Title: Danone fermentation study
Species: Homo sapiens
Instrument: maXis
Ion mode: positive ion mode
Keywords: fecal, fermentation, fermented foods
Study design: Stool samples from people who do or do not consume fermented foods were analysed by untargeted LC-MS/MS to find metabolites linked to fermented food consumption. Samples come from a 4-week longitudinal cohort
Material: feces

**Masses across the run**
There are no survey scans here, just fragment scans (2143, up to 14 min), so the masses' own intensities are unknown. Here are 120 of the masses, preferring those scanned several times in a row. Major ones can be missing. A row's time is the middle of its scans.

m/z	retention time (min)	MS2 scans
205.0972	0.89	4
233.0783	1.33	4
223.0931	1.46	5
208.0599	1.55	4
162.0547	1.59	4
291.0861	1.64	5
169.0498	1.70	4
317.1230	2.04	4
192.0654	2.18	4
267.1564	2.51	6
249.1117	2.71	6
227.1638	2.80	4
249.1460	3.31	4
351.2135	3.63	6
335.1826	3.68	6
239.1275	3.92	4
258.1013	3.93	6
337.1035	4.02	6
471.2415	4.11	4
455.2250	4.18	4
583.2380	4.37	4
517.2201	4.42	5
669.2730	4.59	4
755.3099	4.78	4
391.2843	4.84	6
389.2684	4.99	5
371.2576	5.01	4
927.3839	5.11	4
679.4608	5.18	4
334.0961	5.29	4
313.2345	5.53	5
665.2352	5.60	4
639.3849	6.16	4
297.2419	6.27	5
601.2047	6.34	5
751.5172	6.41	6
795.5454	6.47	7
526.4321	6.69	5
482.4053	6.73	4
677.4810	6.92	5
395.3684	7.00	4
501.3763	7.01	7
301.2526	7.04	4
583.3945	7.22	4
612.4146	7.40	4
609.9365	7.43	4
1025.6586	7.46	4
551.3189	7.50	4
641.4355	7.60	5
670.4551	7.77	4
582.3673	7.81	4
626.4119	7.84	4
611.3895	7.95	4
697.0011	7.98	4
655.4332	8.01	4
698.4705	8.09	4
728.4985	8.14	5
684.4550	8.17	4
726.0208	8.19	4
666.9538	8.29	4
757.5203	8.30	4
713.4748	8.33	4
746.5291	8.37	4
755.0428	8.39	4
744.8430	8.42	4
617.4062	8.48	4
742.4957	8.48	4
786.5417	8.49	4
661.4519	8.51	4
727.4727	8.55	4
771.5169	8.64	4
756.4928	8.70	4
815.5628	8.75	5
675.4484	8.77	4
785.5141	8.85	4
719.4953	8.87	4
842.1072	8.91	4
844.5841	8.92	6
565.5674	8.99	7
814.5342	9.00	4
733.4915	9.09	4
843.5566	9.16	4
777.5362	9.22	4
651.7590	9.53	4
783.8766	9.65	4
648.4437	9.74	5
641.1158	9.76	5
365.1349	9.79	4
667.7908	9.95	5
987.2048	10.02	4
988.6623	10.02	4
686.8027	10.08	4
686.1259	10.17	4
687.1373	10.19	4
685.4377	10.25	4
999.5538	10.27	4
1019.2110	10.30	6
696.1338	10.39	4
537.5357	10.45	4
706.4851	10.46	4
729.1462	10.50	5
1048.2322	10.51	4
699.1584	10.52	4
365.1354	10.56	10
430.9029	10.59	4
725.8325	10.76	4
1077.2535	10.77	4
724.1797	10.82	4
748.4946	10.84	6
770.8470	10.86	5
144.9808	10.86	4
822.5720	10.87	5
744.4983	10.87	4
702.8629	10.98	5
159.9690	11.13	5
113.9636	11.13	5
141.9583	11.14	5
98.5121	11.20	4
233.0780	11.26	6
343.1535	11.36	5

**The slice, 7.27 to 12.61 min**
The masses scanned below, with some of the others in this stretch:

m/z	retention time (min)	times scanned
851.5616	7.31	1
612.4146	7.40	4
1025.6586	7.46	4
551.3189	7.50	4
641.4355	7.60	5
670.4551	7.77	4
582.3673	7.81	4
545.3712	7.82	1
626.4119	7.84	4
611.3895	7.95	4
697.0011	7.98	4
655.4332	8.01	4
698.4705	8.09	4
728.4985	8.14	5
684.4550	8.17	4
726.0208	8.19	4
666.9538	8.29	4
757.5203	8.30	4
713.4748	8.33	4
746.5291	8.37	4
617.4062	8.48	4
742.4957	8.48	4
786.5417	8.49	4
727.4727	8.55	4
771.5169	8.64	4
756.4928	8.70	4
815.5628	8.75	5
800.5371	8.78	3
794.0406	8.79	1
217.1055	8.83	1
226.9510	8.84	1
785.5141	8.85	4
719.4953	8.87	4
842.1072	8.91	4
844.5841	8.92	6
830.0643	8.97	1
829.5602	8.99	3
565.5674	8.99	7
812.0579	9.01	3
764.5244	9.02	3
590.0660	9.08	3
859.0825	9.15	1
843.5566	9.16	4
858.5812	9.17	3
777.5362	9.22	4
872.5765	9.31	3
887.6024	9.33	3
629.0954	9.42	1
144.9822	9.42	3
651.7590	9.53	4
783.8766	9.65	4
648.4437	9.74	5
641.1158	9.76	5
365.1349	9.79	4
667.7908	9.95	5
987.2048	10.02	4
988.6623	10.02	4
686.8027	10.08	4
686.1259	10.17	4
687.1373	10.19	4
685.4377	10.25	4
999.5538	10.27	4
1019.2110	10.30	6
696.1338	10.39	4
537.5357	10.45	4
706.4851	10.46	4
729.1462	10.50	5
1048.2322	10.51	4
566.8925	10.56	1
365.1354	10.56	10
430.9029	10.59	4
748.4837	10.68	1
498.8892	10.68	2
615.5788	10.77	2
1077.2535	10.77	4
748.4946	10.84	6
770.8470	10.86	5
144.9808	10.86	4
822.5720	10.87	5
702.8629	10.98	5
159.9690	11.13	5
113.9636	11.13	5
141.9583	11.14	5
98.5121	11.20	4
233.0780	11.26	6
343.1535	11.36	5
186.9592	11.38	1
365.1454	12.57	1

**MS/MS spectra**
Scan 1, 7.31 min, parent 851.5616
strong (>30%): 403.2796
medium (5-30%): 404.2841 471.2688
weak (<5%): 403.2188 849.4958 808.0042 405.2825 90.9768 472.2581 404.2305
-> Tentative composition C49H80NaO10+. This ion alone may not settle the call.
Annotated peaks:
  471.2688 C26H40NaO6+
  403.2796 C23H40NaO4+

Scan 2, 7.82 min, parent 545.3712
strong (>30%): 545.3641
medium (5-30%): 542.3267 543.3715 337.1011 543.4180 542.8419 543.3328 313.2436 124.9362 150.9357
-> No confident match or formula.

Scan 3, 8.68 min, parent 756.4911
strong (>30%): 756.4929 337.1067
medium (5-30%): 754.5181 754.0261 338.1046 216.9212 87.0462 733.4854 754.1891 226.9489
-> Tentative composition C40H70NO12+. A better scan would help confirm this.

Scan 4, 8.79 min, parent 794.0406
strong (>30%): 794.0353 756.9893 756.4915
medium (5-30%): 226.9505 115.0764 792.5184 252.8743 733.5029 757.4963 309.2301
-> Unknown.

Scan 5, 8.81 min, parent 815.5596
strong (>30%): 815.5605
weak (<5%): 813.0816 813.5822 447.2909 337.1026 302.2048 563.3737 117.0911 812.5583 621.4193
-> Tentative composition C42H82NNaO10P+. The selected precursor is its M+1 isotope peak.

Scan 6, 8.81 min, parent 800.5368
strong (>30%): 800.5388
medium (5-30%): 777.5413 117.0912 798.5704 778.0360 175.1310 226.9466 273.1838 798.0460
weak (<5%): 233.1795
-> Fragments with one fitting formula: 117.0912 C6H13O2+.

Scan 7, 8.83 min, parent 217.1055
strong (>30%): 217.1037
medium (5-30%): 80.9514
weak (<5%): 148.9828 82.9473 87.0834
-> Likely inorganic or metal-containing ion. A better scan would help confirm this.

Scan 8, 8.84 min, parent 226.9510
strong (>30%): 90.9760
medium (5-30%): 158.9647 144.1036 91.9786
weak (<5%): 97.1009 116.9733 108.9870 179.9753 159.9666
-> Likely salt cluster ion.

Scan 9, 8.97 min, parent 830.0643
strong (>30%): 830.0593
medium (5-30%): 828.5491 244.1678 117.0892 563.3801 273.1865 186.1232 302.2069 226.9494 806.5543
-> No confident match or formula.

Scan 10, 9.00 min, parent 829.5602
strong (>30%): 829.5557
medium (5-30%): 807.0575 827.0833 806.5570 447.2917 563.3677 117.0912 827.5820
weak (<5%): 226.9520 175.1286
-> Fragments with one fitting formula: 117.0912 C6H13O2+.

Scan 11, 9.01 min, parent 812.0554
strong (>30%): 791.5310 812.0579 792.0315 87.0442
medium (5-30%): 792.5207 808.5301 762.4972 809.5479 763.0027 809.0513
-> Fragments with one fitting formula: 87.0442 C4H7O2+.

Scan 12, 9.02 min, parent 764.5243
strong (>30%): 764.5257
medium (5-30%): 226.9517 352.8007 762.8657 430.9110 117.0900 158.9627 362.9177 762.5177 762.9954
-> Tentative composition C43H75NO8P+. A better scan would help confirm this.

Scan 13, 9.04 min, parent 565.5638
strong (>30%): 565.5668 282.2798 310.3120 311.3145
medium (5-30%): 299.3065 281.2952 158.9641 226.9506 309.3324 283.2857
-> Tentative composition C36H73N2O2+. A better scan would help confirm this.

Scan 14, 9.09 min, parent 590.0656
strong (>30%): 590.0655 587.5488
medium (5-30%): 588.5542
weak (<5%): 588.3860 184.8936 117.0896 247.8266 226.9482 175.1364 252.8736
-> Likely inorganic or metal-containing ion. A better scan would help confirm this.

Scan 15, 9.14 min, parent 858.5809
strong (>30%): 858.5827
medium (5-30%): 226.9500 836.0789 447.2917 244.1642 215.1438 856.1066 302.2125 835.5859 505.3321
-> No confident match or formula.

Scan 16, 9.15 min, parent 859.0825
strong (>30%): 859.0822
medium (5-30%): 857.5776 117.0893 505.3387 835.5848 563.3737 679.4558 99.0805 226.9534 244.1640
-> Fragments with one fitting formula: 99.0805 C6H11O+.

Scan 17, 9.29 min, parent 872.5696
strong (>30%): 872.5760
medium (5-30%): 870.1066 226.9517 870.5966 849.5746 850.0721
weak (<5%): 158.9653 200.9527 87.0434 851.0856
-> Fragments with one fitting formula: 87.0434 C4H7O2+.

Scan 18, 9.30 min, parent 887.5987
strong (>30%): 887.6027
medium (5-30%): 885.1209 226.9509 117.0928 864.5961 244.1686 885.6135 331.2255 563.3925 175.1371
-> No confident match or formula.

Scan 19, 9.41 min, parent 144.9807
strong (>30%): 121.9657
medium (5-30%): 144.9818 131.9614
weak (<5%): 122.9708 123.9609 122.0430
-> Likely inorganic or metal-containing ion.

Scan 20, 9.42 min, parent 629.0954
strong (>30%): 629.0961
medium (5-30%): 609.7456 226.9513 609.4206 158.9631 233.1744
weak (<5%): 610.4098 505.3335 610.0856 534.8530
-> Likely inorganic or metal-containing ion. A better scan would help confirm this.

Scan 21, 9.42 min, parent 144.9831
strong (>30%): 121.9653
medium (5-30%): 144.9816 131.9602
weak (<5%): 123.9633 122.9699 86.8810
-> Likely inorganic or metal-containing ion.

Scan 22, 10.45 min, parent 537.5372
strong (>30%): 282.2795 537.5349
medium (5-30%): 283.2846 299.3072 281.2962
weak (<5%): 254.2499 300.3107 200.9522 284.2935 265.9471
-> Tentatively N-[2-(hexadecanoylamino)ethyl]hexadecanamide, CCCCCCCCCCCCCCCC(=O)NCCNC(=O)CCCCCCCCCCCCCCC or a related isomer (C34H68N2O2, [M+H]+). A better scan would help confirm this.
Annotated peaks:
  537.5349 C34H69N2O2+ precursor
  282.2795 C18H36NO+
  281.2962 C18H37N2+

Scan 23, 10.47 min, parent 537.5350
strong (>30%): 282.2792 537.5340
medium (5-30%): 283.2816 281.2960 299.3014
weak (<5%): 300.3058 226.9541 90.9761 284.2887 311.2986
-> Tentatively N-[2-(hexadecanoylamino)ethyl]hexadecanamide, CCCCCCCCCCCCCCCC(=O)NCCNC(=O)CCCCCCCCCCCCCCC or a related isomer (C34H68N2O2, [M+H]+). A better scan would help confirm this.
Annotated peaks:
  537.5340 C34H69N2O2+ precursor
  282.2792 C18H36NO+
  281.2960 C18H37N2+

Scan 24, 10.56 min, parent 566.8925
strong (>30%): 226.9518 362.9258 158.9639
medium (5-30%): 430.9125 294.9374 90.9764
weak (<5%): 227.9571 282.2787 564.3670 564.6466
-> Likely salt cluster ion.

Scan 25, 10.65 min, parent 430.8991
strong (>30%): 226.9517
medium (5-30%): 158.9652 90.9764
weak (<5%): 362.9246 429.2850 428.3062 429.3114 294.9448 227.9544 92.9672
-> Likely inorganic or metal-containing ion.

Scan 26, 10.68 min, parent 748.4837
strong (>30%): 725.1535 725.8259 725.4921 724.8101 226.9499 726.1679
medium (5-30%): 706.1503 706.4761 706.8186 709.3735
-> Tentative composition C38H70NO13+. Much of the strong signal is not assigned to this ion.

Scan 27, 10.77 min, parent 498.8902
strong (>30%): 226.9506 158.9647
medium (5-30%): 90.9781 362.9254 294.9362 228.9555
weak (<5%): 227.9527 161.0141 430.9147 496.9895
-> Likely inorganic or metal-containing ion.

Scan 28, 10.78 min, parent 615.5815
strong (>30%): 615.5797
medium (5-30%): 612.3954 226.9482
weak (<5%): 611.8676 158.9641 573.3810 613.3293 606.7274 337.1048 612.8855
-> Tentative composition C38H76N2NaO2+. This ion alone may not settle the call.

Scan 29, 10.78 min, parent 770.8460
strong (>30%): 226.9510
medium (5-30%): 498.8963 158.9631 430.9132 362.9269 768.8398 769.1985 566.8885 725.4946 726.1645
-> Likely salt cluster ion. A better scan would help confirm this.

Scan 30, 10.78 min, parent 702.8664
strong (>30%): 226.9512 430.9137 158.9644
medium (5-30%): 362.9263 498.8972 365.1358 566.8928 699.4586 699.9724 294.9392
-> Likely salt cluster ion. A better scan would help confirm this.

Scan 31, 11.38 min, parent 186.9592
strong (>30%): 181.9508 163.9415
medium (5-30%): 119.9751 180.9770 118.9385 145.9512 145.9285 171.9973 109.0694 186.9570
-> Likely inorganic or metal-containing ion.

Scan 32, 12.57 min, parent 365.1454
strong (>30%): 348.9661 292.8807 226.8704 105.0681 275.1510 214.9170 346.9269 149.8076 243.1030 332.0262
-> Tentative composition C19H22N2NaO4+. This ion alone may not settle the call.

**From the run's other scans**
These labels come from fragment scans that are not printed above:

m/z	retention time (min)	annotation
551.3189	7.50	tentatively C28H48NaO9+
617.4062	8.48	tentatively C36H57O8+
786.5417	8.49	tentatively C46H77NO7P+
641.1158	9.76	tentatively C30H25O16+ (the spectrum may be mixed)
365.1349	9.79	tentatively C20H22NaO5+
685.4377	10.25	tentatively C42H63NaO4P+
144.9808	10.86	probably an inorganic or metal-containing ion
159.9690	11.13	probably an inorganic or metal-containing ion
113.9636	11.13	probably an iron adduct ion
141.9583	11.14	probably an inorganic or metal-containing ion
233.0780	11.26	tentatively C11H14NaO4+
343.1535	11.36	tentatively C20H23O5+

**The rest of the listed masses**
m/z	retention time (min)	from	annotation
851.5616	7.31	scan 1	tentatively C49H80NaO10+
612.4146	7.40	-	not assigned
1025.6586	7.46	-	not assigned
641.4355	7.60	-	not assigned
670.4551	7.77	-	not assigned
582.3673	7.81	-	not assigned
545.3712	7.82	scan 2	not assigned
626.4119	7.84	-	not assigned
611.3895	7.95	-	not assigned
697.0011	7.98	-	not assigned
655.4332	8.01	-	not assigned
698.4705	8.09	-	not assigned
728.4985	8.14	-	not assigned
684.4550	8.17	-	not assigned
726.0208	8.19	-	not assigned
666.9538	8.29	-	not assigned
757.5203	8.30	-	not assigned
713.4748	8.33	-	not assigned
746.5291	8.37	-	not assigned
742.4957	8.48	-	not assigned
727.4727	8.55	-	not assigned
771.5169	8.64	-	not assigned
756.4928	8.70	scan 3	tentatively C40H70NO12+
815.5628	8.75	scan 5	perhaps an isotope peak of C42H82NNaO10P+
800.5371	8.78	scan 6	not assigned
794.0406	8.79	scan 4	not assigned
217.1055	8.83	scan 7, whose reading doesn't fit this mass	not assigned
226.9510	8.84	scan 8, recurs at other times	probably a salt cluster ion (perhaps background, or a peak's tail)
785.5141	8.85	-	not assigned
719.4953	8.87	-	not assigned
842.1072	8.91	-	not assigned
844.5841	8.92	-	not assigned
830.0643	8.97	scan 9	not assigned
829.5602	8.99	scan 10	not assigned
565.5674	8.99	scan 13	tentatively C36H73N2O2+
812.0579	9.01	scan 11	not assigned
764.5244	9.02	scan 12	tentatively C43H75NO8P+
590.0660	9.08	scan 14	probably an inorganic or metal-containing ion
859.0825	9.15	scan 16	not assigned
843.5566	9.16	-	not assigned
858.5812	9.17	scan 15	not assigned
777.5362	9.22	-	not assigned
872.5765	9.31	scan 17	not assigned
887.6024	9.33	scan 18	not assigned
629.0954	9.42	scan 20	probably an inorganic or metal-containing ion
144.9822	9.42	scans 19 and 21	probably an inorganic or metal-containing ion
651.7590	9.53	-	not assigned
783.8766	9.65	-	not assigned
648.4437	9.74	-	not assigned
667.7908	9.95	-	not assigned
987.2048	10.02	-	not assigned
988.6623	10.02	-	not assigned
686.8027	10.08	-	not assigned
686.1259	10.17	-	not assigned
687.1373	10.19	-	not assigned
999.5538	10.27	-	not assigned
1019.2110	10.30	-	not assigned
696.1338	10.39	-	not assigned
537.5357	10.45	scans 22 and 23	tentatively N-[2-(hexadecanoylamino)ethyl]hexadecanamide or an isomer, C34H68N2O2 [M+H]+, usually a lab contaminant
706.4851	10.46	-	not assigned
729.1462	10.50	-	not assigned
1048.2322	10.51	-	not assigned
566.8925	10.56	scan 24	probably a salt cluster ion
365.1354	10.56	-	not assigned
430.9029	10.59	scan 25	probably an inorganic or metal-containing ion
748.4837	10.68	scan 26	tentatively C38H70NO13+ (the spectrum may be mixed)
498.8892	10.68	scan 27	probably an inorganic or metal-containing ion
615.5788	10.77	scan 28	tentatively C38H76N2NaO2+
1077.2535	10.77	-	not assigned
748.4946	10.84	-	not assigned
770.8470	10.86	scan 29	probably a salt cluster ion
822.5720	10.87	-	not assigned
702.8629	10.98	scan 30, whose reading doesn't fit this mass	not assigned
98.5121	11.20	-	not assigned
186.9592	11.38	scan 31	probably an inorganic or metal-containing ion
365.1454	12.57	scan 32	tentatively C19H22N2NaO4+